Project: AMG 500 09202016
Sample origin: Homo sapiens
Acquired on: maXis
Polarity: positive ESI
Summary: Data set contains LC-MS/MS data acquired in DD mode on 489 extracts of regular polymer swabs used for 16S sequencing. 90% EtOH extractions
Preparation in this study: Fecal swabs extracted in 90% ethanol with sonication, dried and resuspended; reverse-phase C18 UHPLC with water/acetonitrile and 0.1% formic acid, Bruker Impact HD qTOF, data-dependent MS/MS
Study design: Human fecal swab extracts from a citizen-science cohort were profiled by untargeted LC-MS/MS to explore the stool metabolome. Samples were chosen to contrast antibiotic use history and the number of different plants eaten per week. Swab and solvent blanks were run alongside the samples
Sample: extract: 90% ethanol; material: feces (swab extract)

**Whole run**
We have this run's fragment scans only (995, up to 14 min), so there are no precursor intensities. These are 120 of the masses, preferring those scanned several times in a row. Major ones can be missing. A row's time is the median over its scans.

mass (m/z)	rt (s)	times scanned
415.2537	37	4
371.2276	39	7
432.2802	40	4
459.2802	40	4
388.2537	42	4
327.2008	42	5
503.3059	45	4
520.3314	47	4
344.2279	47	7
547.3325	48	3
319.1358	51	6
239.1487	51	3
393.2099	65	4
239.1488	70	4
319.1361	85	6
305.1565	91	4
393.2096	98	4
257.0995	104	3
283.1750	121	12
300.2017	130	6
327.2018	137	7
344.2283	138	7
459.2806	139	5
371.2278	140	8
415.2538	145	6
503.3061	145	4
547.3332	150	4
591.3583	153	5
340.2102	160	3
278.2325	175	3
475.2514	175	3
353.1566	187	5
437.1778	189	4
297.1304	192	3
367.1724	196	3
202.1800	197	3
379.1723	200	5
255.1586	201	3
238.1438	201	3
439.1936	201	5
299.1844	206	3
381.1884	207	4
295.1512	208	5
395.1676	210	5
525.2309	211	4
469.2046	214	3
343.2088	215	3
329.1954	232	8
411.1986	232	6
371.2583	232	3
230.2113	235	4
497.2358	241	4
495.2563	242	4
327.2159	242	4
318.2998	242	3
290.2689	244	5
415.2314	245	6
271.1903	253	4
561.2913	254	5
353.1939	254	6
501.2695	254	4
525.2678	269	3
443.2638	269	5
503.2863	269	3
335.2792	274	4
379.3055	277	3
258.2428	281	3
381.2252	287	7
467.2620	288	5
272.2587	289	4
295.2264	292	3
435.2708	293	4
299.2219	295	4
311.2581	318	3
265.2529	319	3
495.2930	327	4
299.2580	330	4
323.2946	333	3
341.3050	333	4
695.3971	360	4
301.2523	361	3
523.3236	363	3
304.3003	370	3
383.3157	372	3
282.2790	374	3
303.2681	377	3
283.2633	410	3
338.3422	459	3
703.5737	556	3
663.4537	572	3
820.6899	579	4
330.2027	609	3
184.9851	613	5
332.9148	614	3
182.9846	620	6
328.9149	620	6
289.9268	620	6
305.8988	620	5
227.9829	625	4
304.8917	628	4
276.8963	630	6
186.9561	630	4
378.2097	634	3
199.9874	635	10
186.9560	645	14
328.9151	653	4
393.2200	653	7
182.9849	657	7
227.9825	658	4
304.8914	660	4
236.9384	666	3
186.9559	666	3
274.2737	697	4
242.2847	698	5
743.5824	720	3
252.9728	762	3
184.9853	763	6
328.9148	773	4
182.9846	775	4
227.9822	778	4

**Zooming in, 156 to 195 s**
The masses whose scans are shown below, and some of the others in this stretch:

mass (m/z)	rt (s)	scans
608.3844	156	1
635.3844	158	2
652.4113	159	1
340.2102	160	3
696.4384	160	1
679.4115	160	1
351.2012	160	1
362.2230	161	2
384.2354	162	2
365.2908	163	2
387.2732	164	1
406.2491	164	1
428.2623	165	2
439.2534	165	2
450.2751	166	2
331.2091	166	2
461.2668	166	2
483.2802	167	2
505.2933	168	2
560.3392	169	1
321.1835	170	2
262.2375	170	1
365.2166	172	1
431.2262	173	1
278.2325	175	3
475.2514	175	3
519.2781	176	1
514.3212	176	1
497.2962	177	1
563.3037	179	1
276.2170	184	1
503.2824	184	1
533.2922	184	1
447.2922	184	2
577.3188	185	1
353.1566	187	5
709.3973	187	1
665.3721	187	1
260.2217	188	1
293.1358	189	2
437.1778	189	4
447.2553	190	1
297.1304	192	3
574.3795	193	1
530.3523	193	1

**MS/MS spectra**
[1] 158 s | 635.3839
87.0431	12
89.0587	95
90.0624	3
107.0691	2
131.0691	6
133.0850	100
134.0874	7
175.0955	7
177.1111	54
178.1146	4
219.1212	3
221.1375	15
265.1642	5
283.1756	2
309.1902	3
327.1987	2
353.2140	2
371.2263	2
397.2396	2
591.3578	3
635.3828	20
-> [M+H]+ of C28H58O15, probably HO-PEG14-OH, OCCOCCOCCOCCOCCOCCOCCOCCOCCOCCOCCOCCOCCOCCO. (p = 0.81). Likely class: Organooxygen compounds.
Candidates for C28H58O15 [M+H]+, with the chance of each: HO-PEG14-OH, OCCOCCOCCOCCOCCOCCOCCOCCOCCOCCOCCOCCOCCOCCO: 81% | none of these: 19%
Peak formulas, by exact mass: 87.0431: C4H7O2+ | 89.0587: C4H9O2+ (piece *CCOCCO) | 131.0691: C6H11O3+ | 133.0850: C6H13O3+ (piece *CCOCCOCCO) | 175.0955: C8H15O4+ | 177.1111: C8H17O4+ (piece *CCOCCOCCOCCO) | 221.1375: C10H21O5+ (piece *CCOCCOCCOCCOCCO) | 265.1642: C12H25O6+ (piece *CCOCCOCCOCCOCCOCCO) | 635.3828: C28H59O15+ precursor

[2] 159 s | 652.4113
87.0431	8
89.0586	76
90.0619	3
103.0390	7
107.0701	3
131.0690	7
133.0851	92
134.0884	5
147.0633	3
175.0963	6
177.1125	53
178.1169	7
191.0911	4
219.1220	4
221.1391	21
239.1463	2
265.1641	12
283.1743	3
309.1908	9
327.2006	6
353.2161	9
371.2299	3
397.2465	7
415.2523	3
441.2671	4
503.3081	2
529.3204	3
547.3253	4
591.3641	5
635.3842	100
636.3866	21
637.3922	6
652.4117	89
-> Comes out with scan 1, and the two masses fit one molecule, C28H58O15, as [M+H]+ there and [M+NH4]+ here. The ion is then C28H62NO15+.
Peak formulas, by exact mass: 87.0431: C4H7O2+ | 89.0586: C4H9O2+ | 103.0390: C4H7O3+ | 131.0690: C6H11O3+ | 133.0851: C6H13O3+ | 175.0963: C8H15O4+ | 177.1125: C11H15NO+• | 219.1220: C10H19O5+ | 221.1391: C13H19NO2+• | 265.1641: C12H25O6+ | 327.2006: C14H31O8+ | 353.2161: C16H33O8+ | 547.3253: C24H51O13+ | 635.3842: C28H59O15+ (NH3 lost) | 652.4117: C28H62NO15+ precursor

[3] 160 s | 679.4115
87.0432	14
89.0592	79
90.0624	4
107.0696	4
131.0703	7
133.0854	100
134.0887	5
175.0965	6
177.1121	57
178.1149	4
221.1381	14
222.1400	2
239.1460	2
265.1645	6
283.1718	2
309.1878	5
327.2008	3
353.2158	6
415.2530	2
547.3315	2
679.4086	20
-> The ion is C30H63O16+. (p = 0.98). Likely class: Organooxygen compounds.
Peak formulas, by exact mass: 87.0432: C4H7O2+ | 89.0592: C4H9O2+ | 131.0703: C6H11O3+ | 133.0854: C6H13O3+ | 175.0965: C8H15O4+ | 177.1121: C8H17O4+ | 221.1381: C10H21O5+ | 265.1645: C12H25O6+ | 309.1878: C14H29O7+ | 353.2158: C16H33O8+ | 679.4086: C30H63O16+ precursor

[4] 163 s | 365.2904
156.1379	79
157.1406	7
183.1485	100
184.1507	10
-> The ion is C20H37N4O2+. (p = 0.97).
Peak formulas, by exact mass: 156.1379: C9H18NO+ | 183.1485: C10H19N2O+

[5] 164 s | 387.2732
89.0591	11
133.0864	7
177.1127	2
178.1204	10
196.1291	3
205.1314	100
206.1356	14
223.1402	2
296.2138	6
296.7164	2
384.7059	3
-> Ion formula probably C20H36N4NaO2+. A better scan would help confirm this. (p = 0.81).
Peak formulas, by exact mass: 205.1314: C12H17N2O+

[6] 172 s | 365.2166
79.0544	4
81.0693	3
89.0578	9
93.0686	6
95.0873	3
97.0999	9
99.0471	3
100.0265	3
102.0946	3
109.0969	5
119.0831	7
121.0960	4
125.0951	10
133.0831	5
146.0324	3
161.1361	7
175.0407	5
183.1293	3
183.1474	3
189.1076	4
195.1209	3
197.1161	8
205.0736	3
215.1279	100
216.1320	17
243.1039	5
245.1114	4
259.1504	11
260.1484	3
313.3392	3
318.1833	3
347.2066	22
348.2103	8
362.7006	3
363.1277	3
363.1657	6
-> Ion C17H33O8+, likely [M+H]+ of C17H32O8; structure open. (p = 0.92).
Candidates for C17H32O8 [M+H]+, with the chance of each: O=C(O)CCCCCCCC(=O)OCCOCCOCCOCCO (in silico): 20% | bis[2-(2-hydroxyethoxy)ethyl] nonanedioate, O=C(CCCCCCCC(=O)OCCOCCO)OCCOCCO: 3% | none of these: 77%
Peak formulas, by exact mass: 93.0686: C7H9+ | 97.0999: C7H13+ | 125.0951: C8H13O+ | 197.1161: C11H17O3+ | 215.1279: C11H19O4+ | 259.1504: C13H23O5+ | 347.2066: C17H31O7+ (H2O lost)

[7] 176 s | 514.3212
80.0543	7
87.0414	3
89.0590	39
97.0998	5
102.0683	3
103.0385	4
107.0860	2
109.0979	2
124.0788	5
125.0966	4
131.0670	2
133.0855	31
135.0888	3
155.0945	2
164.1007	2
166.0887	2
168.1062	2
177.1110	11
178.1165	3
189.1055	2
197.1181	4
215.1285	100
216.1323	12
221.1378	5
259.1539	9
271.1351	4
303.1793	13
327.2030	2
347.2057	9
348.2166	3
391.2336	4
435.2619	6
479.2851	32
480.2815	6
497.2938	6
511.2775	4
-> The ion is C23H48NO11+. (p = 0.95).
Peak formulas, by exact mass: 89.0590: C4H9O2+ | 97.0998: C7H13+ | 103.0385: C4H7O3+ | 133.0855: C6H13O3+ | 177.1110: C8H17O4+ | 215.1285: C14H17NO+• | 221.1378: C10H21O5+ | 259.1539: C13H23O5+ | 271.1351: C10H23O8+ | 479.2851: C23H43O10+ (H2O + NH3 lost) | 497.2938: C23H45O11+ (NH3 lost)

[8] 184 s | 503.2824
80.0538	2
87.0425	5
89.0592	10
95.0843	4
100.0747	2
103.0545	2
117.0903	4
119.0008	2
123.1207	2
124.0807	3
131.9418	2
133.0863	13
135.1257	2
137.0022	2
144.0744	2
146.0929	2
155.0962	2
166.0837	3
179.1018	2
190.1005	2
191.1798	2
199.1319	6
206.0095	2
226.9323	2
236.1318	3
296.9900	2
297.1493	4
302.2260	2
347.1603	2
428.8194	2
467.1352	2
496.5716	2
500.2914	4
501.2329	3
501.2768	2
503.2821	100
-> Low-mass fragments fit 103.0545 C8H7+, 95.0843 C7H11+, 89.0592 C4H9O2+, 87.0425 C4H7O2+. Commonly read as 89.0592 (polyethylene glycol unit), though other structures fit. Formula: undetermined. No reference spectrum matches.

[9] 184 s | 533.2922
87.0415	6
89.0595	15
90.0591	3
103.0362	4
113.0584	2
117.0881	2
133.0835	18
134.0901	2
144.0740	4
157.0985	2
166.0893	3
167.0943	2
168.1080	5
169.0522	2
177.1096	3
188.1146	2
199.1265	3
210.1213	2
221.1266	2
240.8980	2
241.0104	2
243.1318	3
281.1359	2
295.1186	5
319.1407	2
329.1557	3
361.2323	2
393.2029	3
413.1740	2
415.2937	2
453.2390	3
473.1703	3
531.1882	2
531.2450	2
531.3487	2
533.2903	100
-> Ion formula probably C26H45O11+. A better scan would help confirm this.

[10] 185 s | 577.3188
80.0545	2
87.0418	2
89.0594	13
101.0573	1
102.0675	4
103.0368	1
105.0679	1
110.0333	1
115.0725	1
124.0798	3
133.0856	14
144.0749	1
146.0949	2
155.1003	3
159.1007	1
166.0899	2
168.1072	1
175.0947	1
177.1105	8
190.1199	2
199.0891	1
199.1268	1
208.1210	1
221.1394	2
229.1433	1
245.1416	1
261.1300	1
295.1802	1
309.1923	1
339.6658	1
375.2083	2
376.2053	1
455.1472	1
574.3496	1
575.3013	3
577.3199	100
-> Ion formula probably C26H50NaO12+. This spectrum alone may not be enough to confirm it. (p = 0.58).
Peak formulas, by exact mass: 89.0594: C4H9O2+ | 133.0856: C6H13O3+ | 159.1007: C8H15O3+ | 175.0947: C8H15O4+ | 177.1105: C8H17O4+ | 229.1433: C12H21O4+ | 577.3199: C26H50NaO12+ precursor

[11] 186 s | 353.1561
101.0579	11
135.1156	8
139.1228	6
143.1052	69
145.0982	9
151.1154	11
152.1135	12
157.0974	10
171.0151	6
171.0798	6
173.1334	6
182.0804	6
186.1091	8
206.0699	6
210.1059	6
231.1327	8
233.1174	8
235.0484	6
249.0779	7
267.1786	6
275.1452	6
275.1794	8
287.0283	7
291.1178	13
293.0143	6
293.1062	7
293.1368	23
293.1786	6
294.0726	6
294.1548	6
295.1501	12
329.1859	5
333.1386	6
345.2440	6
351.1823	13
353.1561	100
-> Ion formula probably C16H26NaO7+. A better scan would help confirm this. (p = 0.81).
Peak formulas, by exact mass: 101.0579: C5H9O2+ | 135.1156: C10H15+ | 143.1052: C8H15O2+ | 171.0798: C12H11O+ | 231.1327: C13H20NaO2+ | 291.1178: C14H20NaO5+ (C2H6O2 lost) | 293.1368: C16H21O5+ | 353.1561: C16H26NaO7+ precursor

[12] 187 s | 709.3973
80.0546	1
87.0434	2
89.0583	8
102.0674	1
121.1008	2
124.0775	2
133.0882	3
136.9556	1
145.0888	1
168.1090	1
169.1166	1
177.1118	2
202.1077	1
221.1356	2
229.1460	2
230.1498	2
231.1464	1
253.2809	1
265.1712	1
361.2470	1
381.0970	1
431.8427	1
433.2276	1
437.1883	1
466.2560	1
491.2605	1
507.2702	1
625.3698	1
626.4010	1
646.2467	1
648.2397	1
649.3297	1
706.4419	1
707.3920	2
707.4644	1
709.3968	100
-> Low-mass fragments fit 121.1008 C9H13+, 89.0583 C4H9O2+, 87.0434 C4H7O2+. Commonly read as 89.0583 (polyethylene glycol unit), though other structures fit. Formula: undetermined. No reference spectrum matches.

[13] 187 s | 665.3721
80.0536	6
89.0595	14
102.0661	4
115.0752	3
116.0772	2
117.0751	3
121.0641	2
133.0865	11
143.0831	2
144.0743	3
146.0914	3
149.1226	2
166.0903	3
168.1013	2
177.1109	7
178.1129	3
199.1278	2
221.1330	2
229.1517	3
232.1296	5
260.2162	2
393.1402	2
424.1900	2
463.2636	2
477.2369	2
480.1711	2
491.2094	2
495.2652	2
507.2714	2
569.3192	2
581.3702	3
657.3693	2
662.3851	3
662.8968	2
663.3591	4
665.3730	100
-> Low-mass fragments fit 115.0752 C6H11O2+, 89.0595 C4H9O2+. Commonly read as 89.0595 (polyethylene glycol unit), though other structures fit. Formula: undetermined. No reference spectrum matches.

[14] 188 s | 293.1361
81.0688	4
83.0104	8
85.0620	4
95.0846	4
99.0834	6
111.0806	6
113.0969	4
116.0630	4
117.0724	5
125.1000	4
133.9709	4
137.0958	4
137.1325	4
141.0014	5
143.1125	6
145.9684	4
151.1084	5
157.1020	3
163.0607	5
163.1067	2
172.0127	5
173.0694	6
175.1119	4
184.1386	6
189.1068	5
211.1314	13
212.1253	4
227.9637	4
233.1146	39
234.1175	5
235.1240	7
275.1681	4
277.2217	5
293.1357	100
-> Ion C14H22NaO5+, likely [M+Na]+ of C14H22O5; structure open.

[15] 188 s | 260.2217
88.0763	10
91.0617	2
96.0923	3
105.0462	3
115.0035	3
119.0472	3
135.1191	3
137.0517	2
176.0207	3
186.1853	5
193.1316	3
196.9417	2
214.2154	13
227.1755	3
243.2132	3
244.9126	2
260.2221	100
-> Ion C14H30NO3+, likely [M+H]+ of C14H29NO3; structure open.

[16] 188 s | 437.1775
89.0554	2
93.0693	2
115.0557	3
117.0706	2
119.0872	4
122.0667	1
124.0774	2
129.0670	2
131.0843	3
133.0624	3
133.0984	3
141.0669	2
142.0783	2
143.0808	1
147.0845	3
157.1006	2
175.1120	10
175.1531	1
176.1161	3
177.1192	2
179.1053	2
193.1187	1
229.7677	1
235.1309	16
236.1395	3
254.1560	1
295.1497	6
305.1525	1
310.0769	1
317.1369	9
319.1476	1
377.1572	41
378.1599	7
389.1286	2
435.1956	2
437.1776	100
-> Ion C20H30NaO9+, likely [M+Na]+ of C20H30O9; structure open. (p = 0.96). Likely class: Carboxylic acids and derivatives.
Candidates for C20H30O9 [M+Na]+, with the chance of each: C=C(CCOC(C)=O)CC1CC(OC(C)=O)C(OC(C)=O)C(CCOC(C)=O)O1: 11% | CC(=O)OC(C)CC(CC(CC1CC2CC(CC(=O)O2)O1)OC(C)=O)OC(C)=O (in silico): 9% | CC(=O)OC(C)CC(CC(CC1CC(OC(C)=O)C=CO1)OC(C)=O)OC(C)=O (in silico): 5% | C=CC(CC(COC(C)=O)OC(C)=O)OC(C=C)CC(COC(C)=O)OC(C)=O: 4% | none of these: 71%
Peak formulas, by exact mass: 93.0693: C7H9+ | 131.0843: C10H11+ | 133.0624: C7H10NaO+ | 157.1006: C12H13+ | 235.1309: C14H19O3+ | 295.1497: C14H24NaO5+ | 317.1369: C18H21O5+ | 437.1776: C20H30NaO9+ precursor

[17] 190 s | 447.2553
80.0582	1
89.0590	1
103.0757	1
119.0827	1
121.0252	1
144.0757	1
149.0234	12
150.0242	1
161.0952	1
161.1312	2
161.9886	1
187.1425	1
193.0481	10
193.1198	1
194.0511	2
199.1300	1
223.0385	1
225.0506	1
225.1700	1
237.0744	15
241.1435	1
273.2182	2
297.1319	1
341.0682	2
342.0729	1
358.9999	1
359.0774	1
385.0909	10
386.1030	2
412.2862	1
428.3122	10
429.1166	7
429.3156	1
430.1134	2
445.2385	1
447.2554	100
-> Ion formula probably C20H40NaO9+. Another ion of the same compound would help confirm this.

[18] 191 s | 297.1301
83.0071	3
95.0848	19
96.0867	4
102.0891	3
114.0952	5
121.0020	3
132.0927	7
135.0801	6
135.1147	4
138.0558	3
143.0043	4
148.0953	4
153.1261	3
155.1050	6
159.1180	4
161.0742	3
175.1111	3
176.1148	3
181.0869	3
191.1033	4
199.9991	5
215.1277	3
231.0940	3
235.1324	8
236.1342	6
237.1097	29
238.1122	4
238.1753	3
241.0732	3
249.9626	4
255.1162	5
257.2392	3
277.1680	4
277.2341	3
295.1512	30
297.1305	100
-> The ion is C13H22NaO6+. A better scan would help confirm this.

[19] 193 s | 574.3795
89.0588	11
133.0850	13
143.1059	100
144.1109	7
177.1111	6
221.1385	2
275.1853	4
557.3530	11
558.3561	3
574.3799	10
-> [M+NH4]+ of C26H52O12, probably CCCCCC(=O)OCCOCCOCCOCCOCCOCCOCCOCCOCCOCCO. (p = 0.72).
Candidates for C26H52O12 [M+NH4]+, with the chance of each: CCCCCC(=O)OCCOCCOCCOCCOCCOCCOCCOCCOCCOCCO: 72% | none of these: 28%
Peak formulas, by exact mass: 89.0588: C4H9O2+ (piece *CCOCCO) | 133.0850: C6H13O3+ (piece *CCOCCOCCO) | 143.1059: C8H15O2+ (piece *CCOC(=O)CCCCC) | 177.1111: C8H17O4+ (piece *CCOCCOCCOCCO) | 557.3530: C26H53O12+ (NH3 lost) | 574.3799: C26H56NO12+ precursor

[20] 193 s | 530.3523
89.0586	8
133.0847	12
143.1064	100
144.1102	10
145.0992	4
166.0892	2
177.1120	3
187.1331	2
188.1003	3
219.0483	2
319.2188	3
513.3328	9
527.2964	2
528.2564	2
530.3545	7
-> [M+NH4]+ of C24H48O11; best candidate, uncertain: CCCCCC(=O)OCCOCCOCCOCCOCCOCCOCCOCCOCCO. (p = 0.63).
Candidates for C24H48O11 [M+NH4]+, with the chance of each: CCCCCC(=O)OCCOCCOCCOCCOCCOCCOCCOCCOCCO: 63% | none of these: 37%
Peak formulas, by exact mass: 89.0586: C4H9O2+ | 133.0847: C6H13O3+ | 143.1064: C8H15O2+ | 530.3545: C24H52NO11+ precursor

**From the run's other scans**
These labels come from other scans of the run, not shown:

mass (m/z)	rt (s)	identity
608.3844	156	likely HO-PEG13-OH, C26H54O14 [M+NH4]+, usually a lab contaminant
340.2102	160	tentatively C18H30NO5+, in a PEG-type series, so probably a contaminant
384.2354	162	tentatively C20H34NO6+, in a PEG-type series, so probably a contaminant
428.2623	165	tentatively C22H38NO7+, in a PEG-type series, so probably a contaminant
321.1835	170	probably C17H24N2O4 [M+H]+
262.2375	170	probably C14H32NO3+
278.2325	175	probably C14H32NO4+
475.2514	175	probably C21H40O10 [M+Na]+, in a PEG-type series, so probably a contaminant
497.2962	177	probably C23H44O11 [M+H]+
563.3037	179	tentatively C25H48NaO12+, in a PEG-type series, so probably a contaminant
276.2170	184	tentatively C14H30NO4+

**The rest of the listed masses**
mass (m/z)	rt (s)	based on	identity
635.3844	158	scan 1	likely HO-PEG14-OH, C28H58O15 [M+H]+, usually a lab contaminant
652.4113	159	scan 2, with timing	probably [M+NH4]+ of the molecule that gives 635.3844 (likely HO-PEG14-OH), usually a lab contaminant
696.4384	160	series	probably an ethoxylated polymer, in a series with steps of C2H4O
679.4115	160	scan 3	C30H63O16+, in a PEG-type series, so probably a contaminant
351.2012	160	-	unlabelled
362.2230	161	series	probably an ethoxylated polymer, in a series with steps of C2H4O
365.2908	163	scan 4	C20H37N4O2+
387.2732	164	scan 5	tentatively C20H36N4NaO2+
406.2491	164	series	probably an ethoxylated polymer, in a series with steps of C2H4O
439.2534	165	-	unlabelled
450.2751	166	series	probably an ethoxylated polymer, in a series with steps of C2H4O
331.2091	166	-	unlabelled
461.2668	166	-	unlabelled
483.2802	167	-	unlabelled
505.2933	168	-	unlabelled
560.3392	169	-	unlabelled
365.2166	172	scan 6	probably C17H32O8 [M+H]+
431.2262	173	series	probably an ethoxylated polymer, in a series with steps of C2H4O
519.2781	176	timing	probably [M+Na]+ of the molecule that gives 497.2962 (C23H44O11)
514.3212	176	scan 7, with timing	probably [M+NH4]+ of the molecule that gives 497.2962 (C23H44O11)
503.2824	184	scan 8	unlabelled
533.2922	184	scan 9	tentatively C26H45O11+
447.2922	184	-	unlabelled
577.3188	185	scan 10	tentatively C26H50NaO12+
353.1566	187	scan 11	tentatively C16H26NaO7+
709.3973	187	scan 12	unlabelled
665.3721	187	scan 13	unlabelled
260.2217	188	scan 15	probably C14H29NO3 [M+H]+
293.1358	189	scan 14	probably C14H22O5 [M+Na]+
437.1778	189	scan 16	probably C20H30O9 [M+Na]+
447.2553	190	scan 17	tentatively C20H40NaO9+
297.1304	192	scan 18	probably C13H22NaO6+
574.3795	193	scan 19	likely CCCCCC(=O)OCCOCCOCCOCCOCCOCCOCCOCCOCCOCCO, C26H52O12 [M+NH4]+, usually a lab contaminant
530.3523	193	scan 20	tentatively CCCCCC(=O)OCCOCCOCCOCCOCCOCCOCCOCCOCCO, C24H48O11 [M+NH4]+, usually a lab contaminant

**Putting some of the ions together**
- At 158 s, 2 masses probably come from one molecule, likely HO-PEG14-OH (C28H58O15), usually a lab contaminant: 635.3844 [M+H]+ and 652.4113 [M+NH4]+.
- At 177 s, 3 masses probably come from one molecule, C23H44O11: 497.2962 [M+H]+, 519.2781 [M+Na]+ and 514.3212 [M+NH4]+.